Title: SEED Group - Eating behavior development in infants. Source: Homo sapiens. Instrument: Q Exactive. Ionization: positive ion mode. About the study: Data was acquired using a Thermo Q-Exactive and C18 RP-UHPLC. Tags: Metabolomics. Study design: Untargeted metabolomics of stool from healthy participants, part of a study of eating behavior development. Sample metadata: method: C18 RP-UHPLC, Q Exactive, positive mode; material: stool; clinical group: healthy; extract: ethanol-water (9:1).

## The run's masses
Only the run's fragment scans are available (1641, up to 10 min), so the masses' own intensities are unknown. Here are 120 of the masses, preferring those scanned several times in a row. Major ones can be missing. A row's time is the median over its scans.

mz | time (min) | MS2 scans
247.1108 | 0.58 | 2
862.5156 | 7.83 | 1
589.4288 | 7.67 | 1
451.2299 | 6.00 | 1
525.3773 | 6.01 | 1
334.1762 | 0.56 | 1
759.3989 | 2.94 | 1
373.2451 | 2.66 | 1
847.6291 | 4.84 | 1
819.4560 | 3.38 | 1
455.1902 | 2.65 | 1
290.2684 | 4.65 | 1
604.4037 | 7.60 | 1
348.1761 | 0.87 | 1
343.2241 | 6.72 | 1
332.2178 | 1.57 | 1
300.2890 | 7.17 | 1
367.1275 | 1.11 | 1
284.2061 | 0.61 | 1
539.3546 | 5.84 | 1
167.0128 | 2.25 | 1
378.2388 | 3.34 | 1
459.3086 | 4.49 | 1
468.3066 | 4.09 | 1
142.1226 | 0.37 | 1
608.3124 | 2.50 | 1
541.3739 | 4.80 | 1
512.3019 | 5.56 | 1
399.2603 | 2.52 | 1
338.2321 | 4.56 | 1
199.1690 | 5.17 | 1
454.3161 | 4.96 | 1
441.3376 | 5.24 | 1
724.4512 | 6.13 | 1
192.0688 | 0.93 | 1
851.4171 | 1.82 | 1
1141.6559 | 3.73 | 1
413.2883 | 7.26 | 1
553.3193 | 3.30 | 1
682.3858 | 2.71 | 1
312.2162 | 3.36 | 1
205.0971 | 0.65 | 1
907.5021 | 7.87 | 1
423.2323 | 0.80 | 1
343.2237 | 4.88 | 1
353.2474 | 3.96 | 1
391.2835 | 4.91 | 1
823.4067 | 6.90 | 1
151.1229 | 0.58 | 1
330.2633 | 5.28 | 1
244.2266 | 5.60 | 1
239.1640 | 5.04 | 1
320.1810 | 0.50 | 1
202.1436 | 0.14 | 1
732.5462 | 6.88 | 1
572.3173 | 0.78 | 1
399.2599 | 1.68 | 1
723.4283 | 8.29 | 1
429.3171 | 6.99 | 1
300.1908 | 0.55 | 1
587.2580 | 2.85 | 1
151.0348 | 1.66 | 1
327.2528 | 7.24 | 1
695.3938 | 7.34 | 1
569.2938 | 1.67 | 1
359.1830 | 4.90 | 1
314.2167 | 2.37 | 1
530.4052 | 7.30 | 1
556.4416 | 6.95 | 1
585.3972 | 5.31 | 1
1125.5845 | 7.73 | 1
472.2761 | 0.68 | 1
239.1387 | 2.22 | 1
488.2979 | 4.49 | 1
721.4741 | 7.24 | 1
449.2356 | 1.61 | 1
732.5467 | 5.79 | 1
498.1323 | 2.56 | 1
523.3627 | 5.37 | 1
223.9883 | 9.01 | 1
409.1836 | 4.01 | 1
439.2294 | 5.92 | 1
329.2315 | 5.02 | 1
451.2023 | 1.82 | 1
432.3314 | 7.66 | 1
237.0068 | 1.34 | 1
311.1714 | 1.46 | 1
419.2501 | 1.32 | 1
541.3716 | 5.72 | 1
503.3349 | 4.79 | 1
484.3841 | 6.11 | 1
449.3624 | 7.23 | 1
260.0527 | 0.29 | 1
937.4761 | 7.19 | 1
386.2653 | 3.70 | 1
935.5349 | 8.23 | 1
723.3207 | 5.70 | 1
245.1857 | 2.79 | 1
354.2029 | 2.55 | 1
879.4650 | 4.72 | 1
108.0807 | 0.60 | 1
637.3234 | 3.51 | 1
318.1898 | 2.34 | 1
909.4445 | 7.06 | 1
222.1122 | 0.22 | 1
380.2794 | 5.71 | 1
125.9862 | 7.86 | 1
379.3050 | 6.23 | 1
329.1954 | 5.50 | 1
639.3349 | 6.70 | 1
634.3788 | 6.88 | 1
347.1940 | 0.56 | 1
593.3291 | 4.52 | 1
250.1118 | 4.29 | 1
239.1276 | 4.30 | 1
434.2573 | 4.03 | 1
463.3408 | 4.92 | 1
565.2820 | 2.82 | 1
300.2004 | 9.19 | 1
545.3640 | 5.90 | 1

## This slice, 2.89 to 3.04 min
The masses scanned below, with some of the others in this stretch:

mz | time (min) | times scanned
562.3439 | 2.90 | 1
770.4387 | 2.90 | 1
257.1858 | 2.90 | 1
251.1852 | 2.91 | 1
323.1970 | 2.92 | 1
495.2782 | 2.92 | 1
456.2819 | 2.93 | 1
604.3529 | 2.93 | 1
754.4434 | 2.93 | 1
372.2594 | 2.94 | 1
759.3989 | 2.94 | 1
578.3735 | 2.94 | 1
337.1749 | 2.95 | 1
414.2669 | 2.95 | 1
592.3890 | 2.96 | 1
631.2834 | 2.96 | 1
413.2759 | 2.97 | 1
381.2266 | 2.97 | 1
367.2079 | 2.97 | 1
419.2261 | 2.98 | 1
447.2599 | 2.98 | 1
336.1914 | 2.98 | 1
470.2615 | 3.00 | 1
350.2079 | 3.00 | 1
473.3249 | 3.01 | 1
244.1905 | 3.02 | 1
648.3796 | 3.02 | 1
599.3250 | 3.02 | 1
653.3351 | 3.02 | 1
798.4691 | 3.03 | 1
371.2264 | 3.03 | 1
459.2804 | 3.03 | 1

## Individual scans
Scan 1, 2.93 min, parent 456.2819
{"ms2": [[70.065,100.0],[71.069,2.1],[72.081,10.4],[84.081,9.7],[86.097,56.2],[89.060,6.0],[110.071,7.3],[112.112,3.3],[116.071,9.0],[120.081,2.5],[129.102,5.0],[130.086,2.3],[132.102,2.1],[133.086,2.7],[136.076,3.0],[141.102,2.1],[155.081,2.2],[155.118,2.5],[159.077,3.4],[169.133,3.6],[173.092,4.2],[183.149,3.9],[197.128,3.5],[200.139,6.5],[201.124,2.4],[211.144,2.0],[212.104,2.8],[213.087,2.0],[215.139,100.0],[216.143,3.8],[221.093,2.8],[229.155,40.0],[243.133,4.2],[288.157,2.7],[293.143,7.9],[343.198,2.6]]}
Likely formula C21H37N5O6 ([M+H]+, ion C21H38N5O6+).

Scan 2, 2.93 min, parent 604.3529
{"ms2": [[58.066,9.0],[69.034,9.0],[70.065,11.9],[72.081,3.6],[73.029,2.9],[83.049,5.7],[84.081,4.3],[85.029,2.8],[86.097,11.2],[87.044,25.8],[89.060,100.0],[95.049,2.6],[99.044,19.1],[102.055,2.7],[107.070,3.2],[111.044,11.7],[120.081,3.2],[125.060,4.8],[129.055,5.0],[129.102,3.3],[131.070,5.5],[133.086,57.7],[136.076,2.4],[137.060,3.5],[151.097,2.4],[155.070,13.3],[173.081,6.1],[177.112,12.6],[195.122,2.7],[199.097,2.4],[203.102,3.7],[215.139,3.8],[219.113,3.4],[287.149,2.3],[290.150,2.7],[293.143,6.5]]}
Likely formula C26H50O14 ([M+NH4]+, ion C26H54NO14+).

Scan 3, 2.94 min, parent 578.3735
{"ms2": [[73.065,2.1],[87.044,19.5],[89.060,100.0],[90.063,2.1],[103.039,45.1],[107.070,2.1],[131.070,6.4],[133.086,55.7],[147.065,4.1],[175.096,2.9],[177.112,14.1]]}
Likely formula C25H52O13 ([M+NH4]+, ion C25H56NO13+). Class: Organooxygen compounds.
Ranked candidates for C25H52O13 [M+NH4]+:
COCCOCCOCCOCCOCCOCCOCCOCCOCCOCCOCCOCCO 49%
CC(O)COCCOCCOCCOCCOCCOCCOCCOCCOCCOCCOCCO 3%
not listed 48%

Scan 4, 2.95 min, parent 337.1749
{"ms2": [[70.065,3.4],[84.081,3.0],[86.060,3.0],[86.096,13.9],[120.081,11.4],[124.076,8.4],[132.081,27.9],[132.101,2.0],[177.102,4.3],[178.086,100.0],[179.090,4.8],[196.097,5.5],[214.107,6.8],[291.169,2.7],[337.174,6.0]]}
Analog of H-Tyr-Leu-OH (CC(C)CC(NC(=O)C(N)Cc1ccc(O)cc1)C(=O)O); mass difference +42.0106, +C2H2O. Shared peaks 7, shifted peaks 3. That gives C17H24N2O5 ([M+H]+). The link is tentative.

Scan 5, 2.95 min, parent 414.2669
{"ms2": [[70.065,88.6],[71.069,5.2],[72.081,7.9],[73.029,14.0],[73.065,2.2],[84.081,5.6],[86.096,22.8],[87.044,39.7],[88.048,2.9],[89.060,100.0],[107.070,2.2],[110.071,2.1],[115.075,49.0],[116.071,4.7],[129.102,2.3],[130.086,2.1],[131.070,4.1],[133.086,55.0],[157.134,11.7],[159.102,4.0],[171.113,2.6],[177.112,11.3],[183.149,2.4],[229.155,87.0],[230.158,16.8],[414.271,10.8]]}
Best ion formula, uncertain: C18H40NO9+.

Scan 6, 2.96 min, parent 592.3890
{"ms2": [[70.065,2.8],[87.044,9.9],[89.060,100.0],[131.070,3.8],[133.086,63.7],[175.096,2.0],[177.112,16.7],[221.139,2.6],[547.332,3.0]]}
Likely formula C26H54O13 ([M+NH4]+, ion C26H58NO13+). Class: Organooxygen compounds.
Ranked candidates for C26H54O13 [M+NH4]+:
CCOCCOCCOCCOCCOCCOCCOCCOCCOCCOCCOCCOCCO 43%
OCCOCCOCCOCCOCCOCCCCOCCOCCOCCOCCOCCOCCO 5%
not listed 52%

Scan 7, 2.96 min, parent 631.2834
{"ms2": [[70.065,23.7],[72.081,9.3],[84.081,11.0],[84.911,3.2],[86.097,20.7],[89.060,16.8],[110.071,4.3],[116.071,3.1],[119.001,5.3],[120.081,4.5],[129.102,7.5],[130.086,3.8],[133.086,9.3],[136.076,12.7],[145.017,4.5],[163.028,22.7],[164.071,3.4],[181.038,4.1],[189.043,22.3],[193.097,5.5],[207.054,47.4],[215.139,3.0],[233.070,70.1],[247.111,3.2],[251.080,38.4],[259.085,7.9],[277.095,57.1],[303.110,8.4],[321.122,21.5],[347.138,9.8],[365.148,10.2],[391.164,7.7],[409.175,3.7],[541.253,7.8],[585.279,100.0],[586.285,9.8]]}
Neutral losses: CH2O2 to 585.279. Low-mass fragments fit 136.076 C8H10NO+, 89.060 C4H9O2+, 86.097 C5H12N+, 84.081 C5H10N+, 70.065 C4H8N+. No confident formula. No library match.

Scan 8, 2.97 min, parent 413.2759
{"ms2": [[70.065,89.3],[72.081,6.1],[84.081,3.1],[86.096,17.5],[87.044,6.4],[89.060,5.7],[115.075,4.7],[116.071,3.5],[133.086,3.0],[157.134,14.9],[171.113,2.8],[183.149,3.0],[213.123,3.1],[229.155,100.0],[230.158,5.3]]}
Likely formula C20H36N4O5 ([M+H]+, ion C20H37N4O5+). Class: Polypeptides.

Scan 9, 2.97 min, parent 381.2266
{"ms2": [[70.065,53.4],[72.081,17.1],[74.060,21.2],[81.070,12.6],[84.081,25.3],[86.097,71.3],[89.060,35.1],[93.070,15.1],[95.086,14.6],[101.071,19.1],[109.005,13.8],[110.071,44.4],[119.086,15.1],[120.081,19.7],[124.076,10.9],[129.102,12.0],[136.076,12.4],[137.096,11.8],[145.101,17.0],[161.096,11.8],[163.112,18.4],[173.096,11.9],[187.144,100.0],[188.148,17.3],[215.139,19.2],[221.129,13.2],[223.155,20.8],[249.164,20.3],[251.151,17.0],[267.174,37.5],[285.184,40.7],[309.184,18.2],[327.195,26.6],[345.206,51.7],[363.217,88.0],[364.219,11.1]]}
Neutral losses: H2O to 363.217, 2 H2O to 345.206, 3 H2O to 327.195. Low-mass fragments fit 110.071 C5H8N3+, 89.060 C4H9O2+, 86.097 C5H12N+, 84.081 C5H10N+, 70.065 C4H8N+. No confident formula. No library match.

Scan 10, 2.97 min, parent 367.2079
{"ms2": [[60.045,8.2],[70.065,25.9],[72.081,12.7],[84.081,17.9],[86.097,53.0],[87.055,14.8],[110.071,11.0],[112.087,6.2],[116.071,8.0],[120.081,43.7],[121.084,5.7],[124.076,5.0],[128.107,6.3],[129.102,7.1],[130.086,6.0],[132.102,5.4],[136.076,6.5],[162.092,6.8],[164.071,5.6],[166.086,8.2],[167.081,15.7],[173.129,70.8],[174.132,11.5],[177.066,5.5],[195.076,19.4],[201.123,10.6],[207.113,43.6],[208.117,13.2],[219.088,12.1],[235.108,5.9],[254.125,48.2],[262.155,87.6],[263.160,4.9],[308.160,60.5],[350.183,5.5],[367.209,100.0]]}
Low-mass fragments fit 173.129 C8H17N2O2+, 120.081 C8H10N+, 86.097 C5H12N+, 84.081 C5H10N+, 70.065 C4H8N+. Candidate ion formulas, none certain: C16H27N6O4+, score 0.30. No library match.

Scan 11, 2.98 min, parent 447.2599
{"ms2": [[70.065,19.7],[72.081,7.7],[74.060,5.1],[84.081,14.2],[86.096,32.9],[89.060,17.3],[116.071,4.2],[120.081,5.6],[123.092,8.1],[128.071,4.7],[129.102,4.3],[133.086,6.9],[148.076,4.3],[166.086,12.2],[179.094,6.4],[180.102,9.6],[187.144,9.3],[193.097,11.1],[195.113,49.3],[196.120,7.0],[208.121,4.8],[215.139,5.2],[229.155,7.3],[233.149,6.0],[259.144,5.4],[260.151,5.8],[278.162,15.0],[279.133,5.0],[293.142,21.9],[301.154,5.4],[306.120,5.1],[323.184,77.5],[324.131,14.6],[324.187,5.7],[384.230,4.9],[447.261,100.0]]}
Best ion formula, uncertain: C23H35N4O5+. The call may need more than this one scan.

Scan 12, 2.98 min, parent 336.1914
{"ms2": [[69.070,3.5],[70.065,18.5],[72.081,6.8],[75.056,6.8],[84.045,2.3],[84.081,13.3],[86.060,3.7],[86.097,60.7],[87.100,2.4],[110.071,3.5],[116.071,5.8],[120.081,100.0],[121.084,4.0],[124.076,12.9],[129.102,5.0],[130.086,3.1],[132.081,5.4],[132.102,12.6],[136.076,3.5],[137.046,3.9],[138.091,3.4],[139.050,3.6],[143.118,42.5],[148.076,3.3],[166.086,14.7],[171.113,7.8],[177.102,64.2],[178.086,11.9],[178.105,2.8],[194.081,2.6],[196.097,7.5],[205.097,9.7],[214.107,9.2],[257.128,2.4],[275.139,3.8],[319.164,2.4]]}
Tentatively Gly-Leu-Phe, CC(C)CC(NC(=O)CN)C(=O)NC(Cc1ccccc1)C(=O)O or a related isomer (C17H25N3O4, [M+H]+).
Ranked candidates for C17H25N3O4 [M+H]+:
Gly-Leu-Phe, CC(C)CC(NC(=O)CN)C(=O)NC(Cc1ccccc1)C(=O)O 29%
Gly-Phe-Leu, CC(C)CC(NC(=O)C(Cc1ccccc1)NC(=O)CN)C(=O)O 5%
Gly-Phe-Ile, CCC(C)C(NC(=O)C(Cc1ccccc1)NC(=O)CN)C(=O)O 5%
Gly-Ile-Phe, CCC(C)C(NC(=O)CN)C(=O)NC(Cc1ccccc1)C(=O)O 5%
not listed 56%

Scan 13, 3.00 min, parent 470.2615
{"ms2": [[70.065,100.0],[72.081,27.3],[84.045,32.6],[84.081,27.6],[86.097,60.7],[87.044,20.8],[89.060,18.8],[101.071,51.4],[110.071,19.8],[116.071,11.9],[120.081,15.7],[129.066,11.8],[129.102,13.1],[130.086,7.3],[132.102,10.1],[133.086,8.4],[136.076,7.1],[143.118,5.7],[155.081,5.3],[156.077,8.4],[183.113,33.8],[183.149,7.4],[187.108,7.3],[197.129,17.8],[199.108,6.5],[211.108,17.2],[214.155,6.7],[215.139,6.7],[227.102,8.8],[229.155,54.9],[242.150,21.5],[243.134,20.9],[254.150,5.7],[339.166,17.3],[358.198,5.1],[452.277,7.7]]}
Best ion formula, uncertain: C21H36N5O7+.

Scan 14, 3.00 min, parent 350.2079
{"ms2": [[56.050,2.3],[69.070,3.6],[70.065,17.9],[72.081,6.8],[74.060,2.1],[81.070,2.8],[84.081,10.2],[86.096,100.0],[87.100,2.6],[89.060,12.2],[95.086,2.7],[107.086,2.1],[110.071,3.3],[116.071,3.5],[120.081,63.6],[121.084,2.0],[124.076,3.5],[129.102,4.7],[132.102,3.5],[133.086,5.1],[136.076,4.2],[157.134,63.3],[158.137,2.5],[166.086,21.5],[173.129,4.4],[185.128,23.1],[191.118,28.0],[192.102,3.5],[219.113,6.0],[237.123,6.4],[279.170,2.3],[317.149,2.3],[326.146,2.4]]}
Likely formula C18H27N3O4 ([M+H]+, ion C18H28N3O4+). Class: Polypeptides.
Ranked candidates for C18H27N3O4 [M+H]+:
Ala-Ile-Phe, CCC(C)C(NC(=O)C(C)N)C(=O)NC(Cc1ccccc1)C(=O)O 8%
Leu-Ala-Phe, CC(C)CC(N)C(=O)NC(C)C(=O)NC(Cc1ccccc1)C(=O)O 5%
not listed 87%

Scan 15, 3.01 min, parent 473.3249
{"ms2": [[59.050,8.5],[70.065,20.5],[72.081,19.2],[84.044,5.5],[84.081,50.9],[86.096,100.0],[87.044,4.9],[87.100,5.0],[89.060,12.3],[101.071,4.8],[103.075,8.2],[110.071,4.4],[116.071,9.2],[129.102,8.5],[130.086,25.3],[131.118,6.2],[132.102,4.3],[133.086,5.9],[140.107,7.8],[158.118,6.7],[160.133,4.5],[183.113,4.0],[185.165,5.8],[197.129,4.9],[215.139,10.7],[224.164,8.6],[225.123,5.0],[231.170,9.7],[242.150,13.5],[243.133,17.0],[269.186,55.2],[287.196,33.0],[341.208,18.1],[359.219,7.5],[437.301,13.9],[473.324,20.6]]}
Likely formula C24H44N2O7 ([M+H]+, ion C24H45N2O7+).

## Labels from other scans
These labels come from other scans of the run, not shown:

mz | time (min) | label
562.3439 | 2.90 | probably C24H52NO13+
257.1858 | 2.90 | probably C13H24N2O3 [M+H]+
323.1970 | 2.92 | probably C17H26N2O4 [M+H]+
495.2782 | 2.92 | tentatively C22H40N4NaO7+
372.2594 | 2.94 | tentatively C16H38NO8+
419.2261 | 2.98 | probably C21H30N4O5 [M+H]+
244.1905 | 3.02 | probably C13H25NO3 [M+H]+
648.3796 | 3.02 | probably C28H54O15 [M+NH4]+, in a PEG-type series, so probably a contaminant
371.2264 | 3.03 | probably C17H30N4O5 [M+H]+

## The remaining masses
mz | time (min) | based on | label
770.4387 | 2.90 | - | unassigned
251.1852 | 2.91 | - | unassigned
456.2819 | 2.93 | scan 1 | probably C21H37N5O6 [M+H]+
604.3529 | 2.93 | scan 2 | probably C26H50O14 [M+NH4]+, in a PEG-type series, so probably a contaminant
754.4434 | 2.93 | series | likely an ethoxylated polymer, one of a series with steps of C2H4O
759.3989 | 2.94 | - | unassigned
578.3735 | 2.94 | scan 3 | probably C25H52O13 [M+NH4]+
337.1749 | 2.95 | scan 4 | probably C17H24N2O5 [M+H]+
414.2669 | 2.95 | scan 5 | tentatively C18H40NO9+
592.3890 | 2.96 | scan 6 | probably C26H54O13 [M+NH4]+, in a PEG-type series, so probably a contaminant
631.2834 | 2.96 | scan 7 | unassigned
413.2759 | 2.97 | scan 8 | probably C20H36N4O5 [M+H]+
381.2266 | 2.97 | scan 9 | unassigned
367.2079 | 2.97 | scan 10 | unassigned
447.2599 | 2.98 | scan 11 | tentatively C23H35N4O5+
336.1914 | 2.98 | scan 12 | tentatively Gly-Leu-Phe or an isomer, C17H25N3O4 [M+H]+
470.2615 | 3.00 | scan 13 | tentatively C21H36N5O7+
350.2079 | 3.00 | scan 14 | probably C18H27N3O4 [M+H]+
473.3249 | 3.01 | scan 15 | probably C24H44N2O7 [M+H]+
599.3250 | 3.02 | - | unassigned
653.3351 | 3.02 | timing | probably [M+Na]+ of the molecule that gives 648.3796 (C28H54O15), in a PEG-type series, so probably a contaminant
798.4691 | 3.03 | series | likely an ethoxylated polymer, one of a series with steps of C2H4O
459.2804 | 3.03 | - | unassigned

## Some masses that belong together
- At 3.02 min, 2 masses probably come from one molecule, C28H54O15, in a PEG-type series, so probably a contaminant: 648.3796 [M+NH4]+ and 653.3351 [M+Na]+.